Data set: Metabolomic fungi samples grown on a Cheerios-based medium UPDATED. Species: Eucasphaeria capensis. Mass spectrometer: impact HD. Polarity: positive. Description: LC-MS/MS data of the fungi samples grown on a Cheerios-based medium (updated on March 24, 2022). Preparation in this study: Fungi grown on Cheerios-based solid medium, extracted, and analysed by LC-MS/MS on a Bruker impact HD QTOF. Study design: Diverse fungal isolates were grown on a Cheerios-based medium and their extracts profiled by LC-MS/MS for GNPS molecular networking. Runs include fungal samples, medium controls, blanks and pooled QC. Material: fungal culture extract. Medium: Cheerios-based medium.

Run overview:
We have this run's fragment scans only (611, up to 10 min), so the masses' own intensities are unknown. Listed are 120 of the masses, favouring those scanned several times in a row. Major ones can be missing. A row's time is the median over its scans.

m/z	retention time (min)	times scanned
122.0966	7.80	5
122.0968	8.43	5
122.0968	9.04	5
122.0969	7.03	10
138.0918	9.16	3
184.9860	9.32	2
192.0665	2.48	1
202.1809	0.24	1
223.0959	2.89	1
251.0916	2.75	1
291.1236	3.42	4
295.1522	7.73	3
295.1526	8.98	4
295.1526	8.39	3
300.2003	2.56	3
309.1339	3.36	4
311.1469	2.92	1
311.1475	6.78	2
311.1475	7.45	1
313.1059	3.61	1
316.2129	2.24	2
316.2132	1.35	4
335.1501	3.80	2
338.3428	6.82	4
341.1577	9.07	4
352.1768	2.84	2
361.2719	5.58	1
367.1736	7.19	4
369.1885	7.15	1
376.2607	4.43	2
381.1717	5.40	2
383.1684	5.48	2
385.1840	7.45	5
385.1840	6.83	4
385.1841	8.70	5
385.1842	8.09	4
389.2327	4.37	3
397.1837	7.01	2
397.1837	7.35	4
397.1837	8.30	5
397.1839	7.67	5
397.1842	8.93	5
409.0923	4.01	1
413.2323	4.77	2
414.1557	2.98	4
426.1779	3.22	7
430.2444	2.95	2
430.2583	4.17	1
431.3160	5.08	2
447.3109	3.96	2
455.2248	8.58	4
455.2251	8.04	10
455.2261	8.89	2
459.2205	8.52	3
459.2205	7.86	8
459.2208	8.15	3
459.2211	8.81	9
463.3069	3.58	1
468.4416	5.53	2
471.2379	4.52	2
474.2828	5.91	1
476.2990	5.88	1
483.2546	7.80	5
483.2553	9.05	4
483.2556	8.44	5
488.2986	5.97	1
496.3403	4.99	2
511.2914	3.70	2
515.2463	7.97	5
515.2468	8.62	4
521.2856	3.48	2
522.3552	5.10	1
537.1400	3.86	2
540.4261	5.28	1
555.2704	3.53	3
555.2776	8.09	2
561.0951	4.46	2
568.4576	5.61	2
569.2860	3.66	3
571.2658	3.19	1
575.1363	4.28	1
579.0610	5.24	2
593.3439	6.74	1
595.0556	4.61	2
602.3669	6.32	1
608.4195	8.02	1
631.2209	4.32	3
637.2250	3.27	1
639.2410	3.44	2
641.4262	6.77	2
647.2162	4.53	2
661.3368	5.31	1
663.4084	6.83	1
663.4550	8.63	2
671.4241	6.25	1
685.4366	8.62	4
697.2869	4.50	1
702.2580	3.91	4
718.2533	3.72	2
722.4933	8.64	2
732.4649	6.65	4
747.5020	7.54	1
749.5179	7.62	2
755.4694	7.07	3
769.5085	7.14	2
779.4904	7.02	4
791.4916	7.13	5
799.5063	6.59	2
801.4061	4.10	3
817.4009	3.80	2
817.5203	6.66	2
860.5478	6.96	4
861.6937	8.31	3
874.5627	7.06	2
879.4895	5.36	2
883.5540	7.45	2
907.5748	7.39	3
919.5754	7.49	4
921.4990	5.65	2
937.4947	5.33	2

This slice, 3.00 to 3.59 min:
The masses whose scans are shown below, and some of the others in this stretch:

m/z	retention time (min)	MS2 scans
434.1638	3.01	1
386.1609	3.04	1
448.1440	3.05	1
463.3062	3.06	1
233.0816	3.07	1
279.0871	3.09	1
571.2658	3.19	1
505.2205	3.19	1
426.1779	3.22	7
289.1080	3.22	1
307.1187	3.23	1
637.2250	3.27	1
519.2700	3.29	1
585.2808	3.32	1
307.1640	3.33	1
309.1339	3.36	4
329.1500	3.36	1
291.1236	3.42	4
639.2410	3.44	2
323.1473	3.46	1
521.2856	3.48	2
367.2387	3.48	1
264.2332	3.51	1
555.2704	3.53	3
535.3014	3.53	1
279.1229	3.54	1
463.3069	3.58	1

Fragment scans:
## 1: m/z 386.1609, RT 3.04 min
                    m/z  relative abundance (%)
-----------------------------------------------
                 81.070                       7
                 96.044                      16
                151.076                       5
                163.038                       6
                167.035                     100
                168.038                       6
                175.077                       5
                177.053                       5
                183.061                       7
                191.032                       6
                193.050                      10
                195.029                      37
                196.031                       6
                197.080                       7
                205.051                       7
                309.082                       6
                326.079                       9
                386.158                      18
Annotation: C21H24NO6+; most likely C21H23NO6 as [M+H]+. No structure assigned. (p = 0.79).
Fragment ions: 81.070 C6H9+; 96.044 C5H6NO+; 151.076 C9H11O2+; 167.035 C8H7O4+; 175.077 C11H11O2+; 193.050 C10H9O4+ loss of C11H15NO2; 195.029 C9H7O5+ loss of C12H17NO; 197.080 C10H13O4+ loss of C11H11NO2; 205.051 C11H9O4+ loss of C10H15NO2; 386.158 precursor

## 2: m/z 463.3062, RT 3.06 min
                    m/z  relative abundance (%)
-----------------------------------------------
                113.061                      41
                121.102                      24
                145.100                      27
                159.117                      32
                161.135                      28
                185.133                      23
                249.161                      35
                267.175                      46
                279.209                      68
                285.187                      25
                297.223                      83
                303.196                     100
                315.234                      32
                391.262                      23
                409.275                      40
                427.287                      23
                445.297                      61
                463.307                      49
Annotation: C27H43O6+; most likely C27H42O6 as [M+H]+. No structure assigned. (p = 0.81). Class: Steroids and steroid derivatives.
Fragment ions: 113.061 C6H9O2+; 121.102 C9H13+; 159.117 C12H15+; 185.133 C14H17+; 285.187 C19H25O2+ loss of C8H18O4; 297.223 C21H29O+ loss of C6H14O5; 303.196 C19H27O3+ loss of C8H16O3; 315.234 C21H31O2+ loss of C6H12O4; 391.262 C27H35O2+; 409.275 C27H37O3+ loss of 3 H2O; 427.287 C27H39O4+ loss of 2 H2O; 445.297 C27H41O5+ loss of H2O; 463.307 precursor

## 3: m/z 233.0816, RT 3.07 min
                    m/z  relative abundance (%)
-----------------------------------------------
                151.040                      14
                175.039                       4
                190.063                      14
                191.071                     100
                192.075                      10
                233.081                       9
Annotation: The ion is C13H13O4+. (p = 1.00). Class: Benzopyrans. Possibly formed in the source.
Fragment ions: 151.040 C8H7O3+ loss of C5H6O; 175.039 C10H7O3+ loss of C3H6O; 190.063 C11H10O3+•; 191.071 C11H11O3+ loss of C2H2O; 233.081 precursor

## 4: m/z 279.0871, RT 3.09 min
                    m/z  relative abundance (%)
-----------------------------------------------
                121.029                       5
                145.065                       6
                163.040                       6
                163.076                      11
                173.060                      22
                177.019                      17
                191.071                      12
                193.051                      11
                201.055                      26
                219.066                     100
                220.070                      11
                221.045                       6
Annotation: [M+H]+ of C14H14O6; a weak lead is Citreoisocoumarin, CC(=O)CC(O)Cc1cc2cc(O)cc(O)c2c(=O)o1 or something close to it. (p = 0.52). Class: Isocoumarins and derivatives.
Candidates for C14H14O6 [M+H]+, with the chance of each: Citreoisocoumarin, CC(=O)CC(O)Cc1cc2cc(O)cc(O)c2c(=O)o1, p=35%; something else, p=65%
Fragment ions: 121.029 C7H5O2+ loss of C7H10O4; 145.065 C10H9O+ loss of C4H6O5; 163.040 C9H7O3+ loss of C5H8O3; 163.076 C10H11O2+ loss of C4H4O4; 173.060 C11H9O2+ loss of C3H6O4; 177.019 C9H5O4+ loss of C5H10O2; 191.071 C11H11O3+ loss of C3H4O3; 193.051 C10H9O4+ loss of C4H6O2; 201.055 C12H9O3+ loss of C2H6O3; 219.066 C12H11O4+ loss of C2H4O2; 221.045 C11H9O5+ loss of C3H6O

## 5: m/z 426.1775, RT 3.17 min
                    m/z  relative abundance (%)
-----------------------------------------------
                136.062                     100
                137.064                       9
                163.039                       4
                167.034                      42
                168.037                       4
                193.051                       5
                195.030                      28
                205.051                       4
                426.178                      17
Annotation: C21H24N5O5+; most likely C21H23N5O5 as [M+H]+. No structure assigned. (p = 0.86).
Candidates for C21H23N5O5 [M+H]+, with the chance of each: CC1CCCC(n2cnc3c(N)ncnc32)CC(=O)c2c(O)cc(O)cc2CC(=O)O1 (in silico), p=17%; something else, p=83%
Fragment ions: 136.062 C5H6N5+; 163.039 C9H7O3+; 167.034 C8H7O4+; 426.178 precursor

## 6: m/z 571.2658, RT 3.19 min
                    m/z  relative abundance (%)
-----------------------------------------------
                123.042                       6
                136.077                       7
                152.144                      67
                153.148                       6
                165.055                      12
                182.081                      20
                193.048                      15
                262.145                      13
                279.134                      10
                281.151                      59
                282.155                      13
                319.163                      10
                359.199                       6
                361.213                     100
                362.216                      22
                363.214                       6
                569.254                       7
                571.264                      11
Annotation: By mass alone: 152.144 C10H18N+, 136.077 C8H10NO+.

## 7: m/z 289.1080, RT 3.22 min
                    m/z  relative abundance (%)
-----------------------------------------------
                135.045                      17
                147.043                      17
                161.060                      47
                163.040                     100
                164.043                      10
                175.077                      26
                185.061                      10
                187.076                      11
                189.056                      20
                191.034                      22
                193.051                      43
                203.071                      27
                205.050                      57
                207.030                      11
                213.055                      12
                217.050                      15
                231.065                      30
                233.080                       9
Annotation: C16H17O5+; most likely C16H16O5 as [M+H]+. No structure assigned. (p = 0.82).
Candidates for C16H16O5 [M+H]+, with the chance of each: CC(=O)CCCC=Cc1cc2cc(O)cc(O)c2c(=O)o1 (in silico), p=20%; something else, p=80%
Fragment ions: 135.045 C8H7O2+ loss of C8H10O3; 147.043 C9H7O2+ loss of C7H10O3; 161.060 C10H9O2+ loss of C6H8O3; 163.040 C9H7O3+ loss of C7H10O2; 175.077 C11H11O2+ loss of C5H6O3; 185.061 C12H9O2+ loss of C4H8O3; 187.076 C12H11O2+ loss of C4H6O3; 189.056 C11H9O3+ loss of C5H8O2; 191.034 C10H7O4+ loss of C6H10O; 193.051 C10H9O4+ loss of C6H8O; 203.071 C12H11O3+ loss of C4H6O2; 205.050 C11H9O4+ loss of C5H8O; 207.030 C10H7O5+ loss of C6H10; 213.055 C13H9O3+ loss of C3H8O2; 217.050 C12H9O4+ loss of C4H8O; 231.065 C13H11O4+ loss of C3H6O; 233.080 C13H13O4+ loss of C3H4O

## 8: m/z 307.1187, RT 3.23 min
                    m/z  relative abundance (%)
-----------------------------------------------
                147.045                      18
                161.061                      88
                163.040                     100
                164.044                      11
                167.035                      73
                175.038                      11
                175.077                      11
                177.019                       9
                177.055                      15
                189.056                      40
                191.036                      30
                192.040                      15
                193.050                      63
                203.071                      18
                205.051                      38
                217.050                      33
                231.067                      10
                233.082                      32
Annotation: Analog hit: 5,13,15-trihydroxy-9-methyl-10-oxabicyclo[10.4.0]hexadeca-1(12),13,15-triene-3,11-dione | CC1CCCC(O)CC(=O)Cc2cc(O)cc(O)c2C(=O)O1 | [M+H]+ | delta -2.0157 | -H2. Ion C16H19O6+, neutral C16H18O6. Treat the relationship as a lead only.
Fragment ions: 147.045 C9H7O2+ loss of C7H12O4; 161.061 C10H9O2+ loss of C6H10O4; 163.040 C9H7O3+ loss of C7H12O3; 167.035 C8H7O4+ loss of C8H12O2; 175.038 C10H7O3+ loss of C6H12O3; 175.077 C11H11O2+ loss of C5H8O4; 177.019 C9H5O4+ loss of C7H14O2; 177.055 C10H9O3+ loss of C6H10O3; 189.056 C11H9O3+ loss of C5H10O3; 191.036 C10H7O4+ loss of C6H12O2; 193.050 C10H9O4+ loss of C6H10O2; 203.071 C12H11O3+ loss of C4H8O3; 205.051 C11H9O4+ loss of C5H10O2; 217.050 C12H9O4+ loss of C4H10O2; 231.067 C13H11O4+ loss of C3H8O2

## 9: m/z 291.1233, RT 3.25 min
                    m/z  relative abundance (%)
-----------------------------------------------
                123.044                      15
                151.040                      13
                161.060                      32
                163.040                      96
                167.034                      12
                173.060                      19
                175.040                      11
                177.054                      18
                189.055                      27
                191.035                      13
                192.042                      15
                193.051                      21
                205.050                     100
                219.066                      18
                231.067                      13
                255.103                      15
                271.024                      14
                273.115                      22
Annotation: C16H19O5+; most likely C16H18O5 as [M+H]+. No structure assigned. (p = 0.88).
Fragment ions: 151.040 C8H7O3+ loss of C8H12O2; 161.060 C10H9O2+ loss of C6H10O3; 163.040 C9H7O3+ loss of C7H12O2; 167.034 C8H7O4+ loss of C8H12O; 173.060 C11H9O2+ loss of C5H10O3; 175.040 C10H7O3+ loss of C6H12O2; 177.054 C10H9O3+ loss of C6H10O2; 189.055 C11H9O3+ loss of C5H10O2; 191.035 C10H7O4+ loss of C6H12O; 192.042 C10H8O4+•; 193.051 C10H9O4+ loss of C6H10O; 205.050 C11H9O4+ loss of C5H10O; 219.066 C12H11O4+ loss of C4H8O; 231.067 C13H11O4+ loss of C3H8O; 255.103 C16H15O3+ loss of 2 H2O; 273.115 C16H17O4+ loss of H2O

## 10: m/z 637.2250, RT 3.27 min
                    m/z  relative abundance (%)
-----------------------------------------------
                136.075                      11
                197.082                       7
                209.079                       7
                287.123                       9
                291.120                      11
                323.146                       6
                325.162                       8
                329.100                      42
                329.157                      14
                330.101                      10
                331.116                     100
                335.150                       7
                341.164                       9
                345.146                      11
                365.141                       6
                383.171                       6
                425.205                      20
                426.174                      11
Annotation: Formula candidates: C29H37N2O14+, score 0.12.

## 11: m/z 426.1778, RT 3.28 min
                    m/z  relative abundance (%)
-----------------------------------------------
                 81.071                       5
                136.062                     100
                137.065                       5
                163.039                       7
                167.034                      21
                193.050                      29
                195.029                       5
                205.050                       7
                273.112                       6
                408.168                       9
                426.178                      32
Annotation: C21H24N5O5+; most likely C21H23N5O5 as [M+H]+. No structure assigned. (p = 0.85).
Candidates for C21H23N5O5 [M+H]+, with the chance of each: CC1CCCC(n2cnc3c(N)ncnc32)CC(=O)c2c(O)cc(O)cc2CC(=O)O1 (in silico), p=17%; something else, p=83%
Fragment ions: 81.071 C6H9+; 167.034 C8H7O4+; 195.029 C9H7O5+; 205.050 C11H9O4+; 408.168 C21H22N5O4+ loss of H2O; 426.178 precursor

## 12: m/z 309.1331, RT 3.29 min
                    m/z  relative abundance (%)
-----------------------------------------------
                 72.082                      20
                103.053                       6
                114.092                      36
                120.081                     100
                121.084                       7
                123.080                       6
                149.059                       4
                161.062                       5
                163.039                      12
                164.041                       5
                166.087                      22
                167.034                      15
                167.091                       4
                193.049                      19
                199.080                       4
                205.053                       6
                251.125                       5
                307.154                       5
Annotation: By mass alone: 120.081 C8H10N+, 72.082 C4H10N+.

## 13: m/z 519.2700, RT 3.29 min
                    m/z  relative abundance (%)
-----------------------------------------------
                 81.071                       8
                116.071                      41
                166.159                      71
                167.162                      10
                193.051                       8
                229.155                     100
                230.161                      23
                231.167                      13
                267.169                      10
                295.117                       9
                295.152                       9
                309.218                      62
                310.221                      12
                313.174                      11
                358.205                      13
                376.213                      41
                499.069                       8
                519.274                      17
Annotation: By mass alone: 166.159 C11H20N+, 116.071 C5H10NO2+, 81.071 C6H9+.

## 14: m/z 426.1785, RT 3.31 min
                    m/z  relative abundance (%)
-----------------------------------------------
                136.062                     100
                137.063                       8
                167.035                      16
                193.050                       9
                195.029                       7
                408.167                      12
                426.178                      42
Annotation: C21H24N5O5+; most likely C21H23N5O5 as [M+H]+. No structure assigned. (p = 0.85).
Candidates for C21H23N5O5 [M+H]+, with the chance of each: CC1CCCC(n2cnc3c(N)ncnc32)CC(=O)c2c(O)cc(O)cc2CC(=O)O1 (in silico), p=17%; something else, p=83%
Fragment ions: 136.062 C5H6N5+; 193.050 C10H9O4+; 195.029 C9H7O5+; 408.167 C21H22N5O4+ loss of H2O; 426.178 precursor

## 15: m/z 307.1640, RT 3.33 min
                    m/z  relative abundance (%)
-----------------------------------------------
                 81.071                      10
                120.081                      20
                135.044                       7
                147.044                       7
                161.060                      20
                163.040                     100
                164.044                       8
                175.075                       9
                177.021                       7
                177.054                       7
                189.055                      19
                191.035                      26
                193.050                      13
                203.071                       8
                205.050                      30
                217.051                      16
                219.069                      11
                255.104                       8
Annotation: C16H23N2O4+; most likely C16H22N2O4 as [M+H]+. No structure assigned. This scan alone may not settle the call. (p = 0.71).
Candidates for C16H22N2O4 [M+H]+, with the chance of each: Acetyl-valyl-phenylalanine, CC(=O)NC(C(=O)NC(Cc1ccccc1)C(=O)O)C(C)C, p=34%; something else, p=66%
Fragment ions: 81.071 C6H9+; 120.081 C8H10N+ loss of C8H13NO4; 135.044 C8H7O2+ loss of C8H16N2O2; 147.044 C9H7O2+ loss of C7H16N2O2; 161.060 C10H9O2+ loss of C6H14N2O2; 163.040 C9H7O3+ loss of C7H16N2O; 175.075 C11H11O2+ loss of C5H12N2O2; 189.055 C11H9O3+ loss of C5H14N2O; 191.035 C10H7O4+ loss of C6H16N2; 193.050 C10H9O4+ loss of C6H14N2; 203.071 C12H11O3+ loss of C4H12N2O; 205.050 C11H9O4+ loss of C5H14N2

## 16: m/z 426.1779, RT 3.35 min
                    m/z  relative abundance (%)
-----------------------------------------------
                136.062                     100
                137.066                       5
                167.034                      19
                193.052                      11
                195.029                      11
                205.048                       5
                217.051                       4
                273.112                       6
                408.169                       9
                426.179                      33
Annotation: C21H24N5O5+; most likely C21H23N5O5 as [M+H]+. No structure assigned. (p = 0.84).
Candidates for C21H23N5O5 [M+H]+, with the chance of each: CC1CCCC(n2cnc3c(N)ncnc32)CC(=O)c2c(O)cc(O)cc2CC(=O)O1 (in silico), p=17%; something else, p=83%
Fragment ions: 136.062 C5H6N5+; 167.034 C8H7O4+; 195.029 C9H7O5+; 408.169 C21H22N5O4+ loss of H2O; 426.179 precursor

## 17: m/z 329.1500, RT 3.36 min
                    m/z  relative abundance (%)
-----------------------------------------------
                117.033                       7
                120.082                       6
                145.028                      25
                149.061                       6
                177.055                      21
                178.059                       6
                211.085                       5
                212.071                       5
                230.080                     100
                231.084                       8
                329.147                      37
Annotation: [M+Na]+ of C16H22N2O4; a weak lead is acetyl-phenylalanylvaline, CC(=O)NC(Cc1ccccc1)C(=O)NC(C(=O)O)C(C)C or something close to it. (p = 0.63). Class: Carboxylic acids and derivatives.
Fragment ions: 120.082 C8H10N+; 145.028 C9H5O2+ loss of C7H17N2NaO2; 149.061 C9H9O2+ loss of C7H13N2NaO2; 177.055 C10H9O3+ loss of C6H13N2NaO; 211.085 C11H12N2NaO+ loss of C5H10O3; 212.071 C13H10NO2+; 230.080 C11H13NNaO3+ loss of C5H9NO; 329.147 precursor

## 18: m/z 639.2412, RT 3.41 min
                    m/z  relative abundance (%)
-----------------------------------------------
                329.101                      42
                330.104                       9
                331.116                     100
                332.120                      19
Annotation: [2M+Na]+ of C16H20O6; a weak lead is CC1CCCC(O)CC(=O)Cc2cc(O)cc(O)c2C(=O)O1 or something close to it. (p = 0.62). Class: Macrolides and analogues. Another ion of the same compound would help confirm this.
Fragment ions: 331.116 C16H20NaO6+

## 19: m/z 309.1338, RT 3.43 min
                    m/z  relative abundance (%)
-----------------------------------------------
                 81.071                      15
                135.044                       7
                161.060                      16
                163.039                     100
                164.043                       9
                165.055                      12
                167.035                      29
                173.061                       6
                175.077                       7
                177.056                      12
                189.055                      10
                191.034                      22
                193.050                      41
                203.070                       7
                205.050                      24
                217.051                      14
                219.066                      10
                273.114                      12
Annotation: Appears at about the same time as scan 18, and together they fit one molecule, C16H20O6, as [2M+Na]+ there and [M+H]+ here. Without that clue: [M+H]+, C16H20O6, CC1CCCC(O)CC(=O)Cc2cc(O)cc(O)c2C(=O)O1, 5,13,15-trihydroxy-9-methyl-10-oxabicyclo[10.4.0]hexadeca-1(12),13,15-triene-3,11-dione [level 2]. Belongs to Macrolides and analogues.
Fragment ions: 81.071 C6H9+; 135.044 C8H7O2+ loss of C8H14O4; 161.060 C10H9O2+ loss of C6H12O4; 163.039 C9H7O3+ loss of C7H14O3; 165.055 C9H9O3+ loss of C7H12O3; 167.035 C8H7O4+ loss of C8H14O2; 173.061 C11H9O2+ loss of C5H12O4; 175.077 C11H11O2+ loss of C5H10O4; 177.056 C10H9O3+ loss of C6H12O3; 189.055 C11H9O3+ loss of C5H12O3; 191.034 C10H7O4+ loss of C6H14O2; 193.050 C10H9O4+ loss of C6H12O2; 203.070 C12H11O3+ loss of C4H10O3; 205.050 C11H9O4+ loss of C5H12O2; 219.066 C12H11O4+ loss of C4H10O2; 273.114 C16H17O4+ loss of 2 H2O

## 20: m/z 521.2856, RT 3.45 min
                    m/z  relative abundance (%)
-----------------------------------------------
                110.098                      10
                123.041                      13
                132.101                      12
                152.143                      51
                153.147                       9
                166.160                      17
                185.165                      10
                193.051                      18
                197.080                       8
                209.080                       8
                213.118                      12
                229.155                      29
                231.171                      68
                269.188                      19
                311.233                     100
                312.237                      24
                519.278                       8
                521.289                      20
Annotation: By mass alone: 166.160 C11H20N+, 110.098 C7H12N+.

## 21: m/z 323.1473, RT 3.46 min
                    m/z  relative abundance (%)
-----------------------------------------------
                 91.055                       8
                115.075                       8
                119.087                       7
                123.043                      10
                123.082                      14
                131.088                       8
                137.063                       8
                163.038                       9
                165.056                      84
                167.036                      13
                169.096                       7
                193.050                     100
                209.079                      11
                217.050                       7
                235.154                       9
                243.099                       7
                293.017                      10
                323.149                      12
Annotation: C17H23O6+; most likely C17H22O6 as [M+H]+. No structure assigned. This scan alone may not settle the call. (p = 0.72).
Fragment ions: 91.055 C7H7+; 115.075 C6H11O2+; 119.087 C9H11+; 165.056 C9H9O3+ loss of C8H14O3; 167.036 C8H7O4+ loss of C9H16O2; 193.050 C10H9O4+ loss of C7H14O2; 323.149 precursor

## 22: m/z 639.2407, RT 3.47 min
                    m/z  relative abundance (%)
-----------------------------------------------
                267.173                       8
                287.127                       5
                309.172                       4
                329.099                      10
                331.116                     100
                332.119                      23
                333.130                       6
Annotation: Appears at about the same time as scan 19, and together they fit one molecule, C16H20O6, as [M+H]+ there and [2M+Na]+ here. Without that clue: [2M+Na]+ of C16H20O6; a weak lead is CC1CCCC(O)CC(=O)Cc2cc(O)cc(O)c2C(=O)O1 or something close to it. (p = 0.62). Class: Macrolides and analogues. Another ion of the same compound would help confirm this.
Fragment ions: 309.172 C17H25O5+

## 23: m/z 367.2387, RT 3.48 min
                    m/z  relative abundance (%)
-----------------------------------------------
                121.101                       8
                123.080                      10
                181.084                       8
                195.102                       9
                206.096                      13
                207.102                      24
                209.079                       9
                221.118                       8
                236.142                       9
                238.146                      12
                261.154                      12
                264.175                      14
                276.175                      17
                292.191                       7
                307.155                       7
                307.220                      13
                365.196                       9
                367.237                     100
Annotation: The ion is C23H31N2O2+.

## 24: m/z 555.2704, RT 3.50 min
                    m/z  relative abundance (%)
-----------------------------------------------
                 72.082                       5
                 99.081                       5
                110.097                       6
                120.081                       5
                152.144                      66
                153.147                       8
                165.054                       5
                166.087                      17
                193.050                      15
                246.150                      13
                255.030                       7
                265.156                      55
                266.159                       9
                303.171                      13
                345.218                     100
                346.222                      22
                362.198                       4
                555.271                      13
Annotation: By mass alone: 152.144 C10H18N+, 110.097 C7H12N+, 72.082 C4H10N+.

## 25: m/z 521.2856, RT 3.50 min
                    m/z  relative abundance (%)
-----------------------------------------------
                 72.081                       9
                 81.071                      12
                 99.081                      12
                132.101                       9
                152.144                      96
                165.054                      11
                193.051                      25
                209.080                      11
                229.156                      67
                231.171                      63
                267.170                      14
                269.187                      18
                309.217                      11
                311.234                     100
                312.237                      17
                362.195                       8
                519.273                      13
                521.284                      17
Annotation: By mass alone: 152.144 C10H18N+, 81.071 C6H9+, 72.081 C4H10N+.

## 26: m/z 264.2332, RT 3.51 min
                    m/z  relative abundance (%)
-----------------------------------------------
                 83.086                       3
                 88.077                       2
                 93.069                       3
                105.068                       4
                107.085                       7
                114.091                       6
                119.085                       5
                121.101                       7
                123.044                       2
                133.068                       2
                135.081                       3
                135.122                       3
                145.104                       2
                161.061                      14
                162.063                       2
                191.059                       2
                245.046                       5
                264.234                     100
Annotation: Tentative composition C17H30NO+.

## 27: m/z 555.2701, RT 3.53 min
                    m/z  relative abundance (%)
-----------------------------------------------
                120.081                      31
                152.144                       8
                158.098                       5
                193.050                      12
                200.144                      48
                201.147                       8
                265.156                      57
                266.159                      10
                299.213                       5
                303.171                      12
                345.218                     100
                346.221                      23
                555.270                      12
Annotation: By mass alone: 152.144 C10H18N+, 120.081 C8H10N+.

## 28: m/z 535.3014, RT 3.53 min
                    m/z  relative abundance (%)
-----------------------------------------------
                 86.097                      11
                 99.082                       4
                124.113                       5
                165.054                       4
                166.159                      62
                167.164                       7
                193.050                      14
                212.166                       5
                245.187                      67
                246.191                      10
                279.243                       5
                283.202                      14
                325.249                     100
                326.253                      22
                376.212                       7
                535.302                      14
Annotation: By mass alone: 166.159 C11H20N+, 86.097 C5H12N+.

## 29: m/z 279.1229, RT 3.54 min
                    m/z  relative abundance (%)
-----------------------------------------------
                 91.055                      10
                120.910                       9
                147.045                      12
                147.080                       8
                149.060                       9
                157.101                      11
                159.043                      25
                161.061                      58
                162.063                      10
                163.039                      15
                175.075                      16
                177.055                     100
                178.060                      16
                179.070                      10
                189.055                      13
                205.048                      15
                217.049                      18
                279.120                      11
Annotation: C15H19O5+; most likely C15H18O5 as [M+H]+. No structure assigned. (p = 0.82).
Fragment ions: 91.055 C7H7+ loss of C8H12O5; 147.045 C9H7O2+ loss of C6H12O3; 147.080 C10H11O+ loss of C5H8O4; 149.060 C9H9O2+ loss of C6H10O3; 157.101 C12H13+ loss of C3H6O5; 161.061 C10H9O2+ loss of C5H10O3; 163.039 C9H7O3+ loss of C6H12O2; 175.075 C11H11O2+ loss of C4H8O3; 177.055 C10H9O3+ loss of C5H10O2; 179.070 C10H11O3+ loss of C5H8O2; 189.055 C11H9O3+ loss of C4H10O2; 217.049 C12H9O4+

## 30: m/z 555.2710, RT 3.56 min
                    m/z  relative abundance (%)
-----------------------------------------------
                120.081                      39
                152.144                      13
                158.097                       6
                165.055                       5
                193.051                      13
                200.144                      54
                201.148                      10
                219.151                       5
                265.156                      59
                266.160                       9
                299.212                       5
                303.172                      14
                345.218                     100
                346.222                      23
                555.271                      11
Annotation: By mass alone: 158.097 C11H12N+, 152.144 C10H18N+, 120.081 C8H10N+.

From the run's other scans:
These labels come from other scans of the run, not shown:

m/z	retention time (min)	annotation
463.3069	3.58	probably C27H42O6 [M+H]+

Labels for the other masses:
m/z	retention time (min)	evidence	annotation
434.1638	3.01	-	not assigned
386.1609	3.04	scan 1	probably C21H23NO6 [M+H]+
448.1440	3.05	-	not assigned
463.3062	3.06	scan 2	probably C27H42O6 [M+H]+
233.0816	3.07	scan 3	C13H13O4+
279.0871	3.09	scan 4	tentatively Citreoisocoumarin or an isomer, C14H14O6 [M+H]+
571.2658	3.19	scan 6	not assigned
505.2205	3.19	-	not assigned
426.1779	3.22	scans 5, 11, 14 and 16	probably C21H23N5O5 [M+H]+
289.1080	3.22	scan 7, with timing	probably [M+H-H2O]+ of the molecule that gives 307.1187 (C16H18O6)
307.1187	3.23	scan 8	probably C16H18O6 [M+H]+
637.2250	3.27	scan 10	not assigned
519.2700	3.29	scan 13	not assigned
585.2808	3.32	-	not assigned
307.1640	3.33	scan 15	probably C16H22N2O4 [M+H]+
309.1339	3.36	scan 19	putatively 5,13,15-trihydroxy-9-methyl-10-oxabicyclo[10.4.0]hexadeca-1(12),13,15-triene-3,11-dione, C16H20O6 [M+H]+
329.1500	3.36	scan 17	tentatively acetyl-phenylalanylvaline or an isomer, C16H22N2O4 [M+Na]+
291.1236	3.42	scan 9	probably C16H18O5 [M+H]+
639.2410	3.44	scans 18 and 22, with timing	tentatively CC1CCCC(O)CC(=O)Cc2cc(O)cc(O)c2C(=O)O1 or an isomer, C16H20O6 [2M+Na]+, though it may just be [2M+Na]+ of the molecule that gives 309.1339 (C16H20O6)
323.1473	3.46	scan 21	probably C17H22O6 [M+H]+
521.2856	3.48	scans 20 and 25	not assigned
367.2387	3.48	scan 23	probably C23H31N2O2+
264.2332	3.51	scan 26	tentatively C17H30NO+
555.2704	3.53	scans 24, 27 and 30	not assigned
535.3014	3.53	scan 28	not assigned
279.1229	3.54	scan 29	probably C15H18O5 [M+H]+

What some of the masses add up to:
- At 3.23 min, 2 masses probably come from one molecule, C16H18O6: 307.1187 [M+H]+ and 289.1080 [M+H-H2O]+.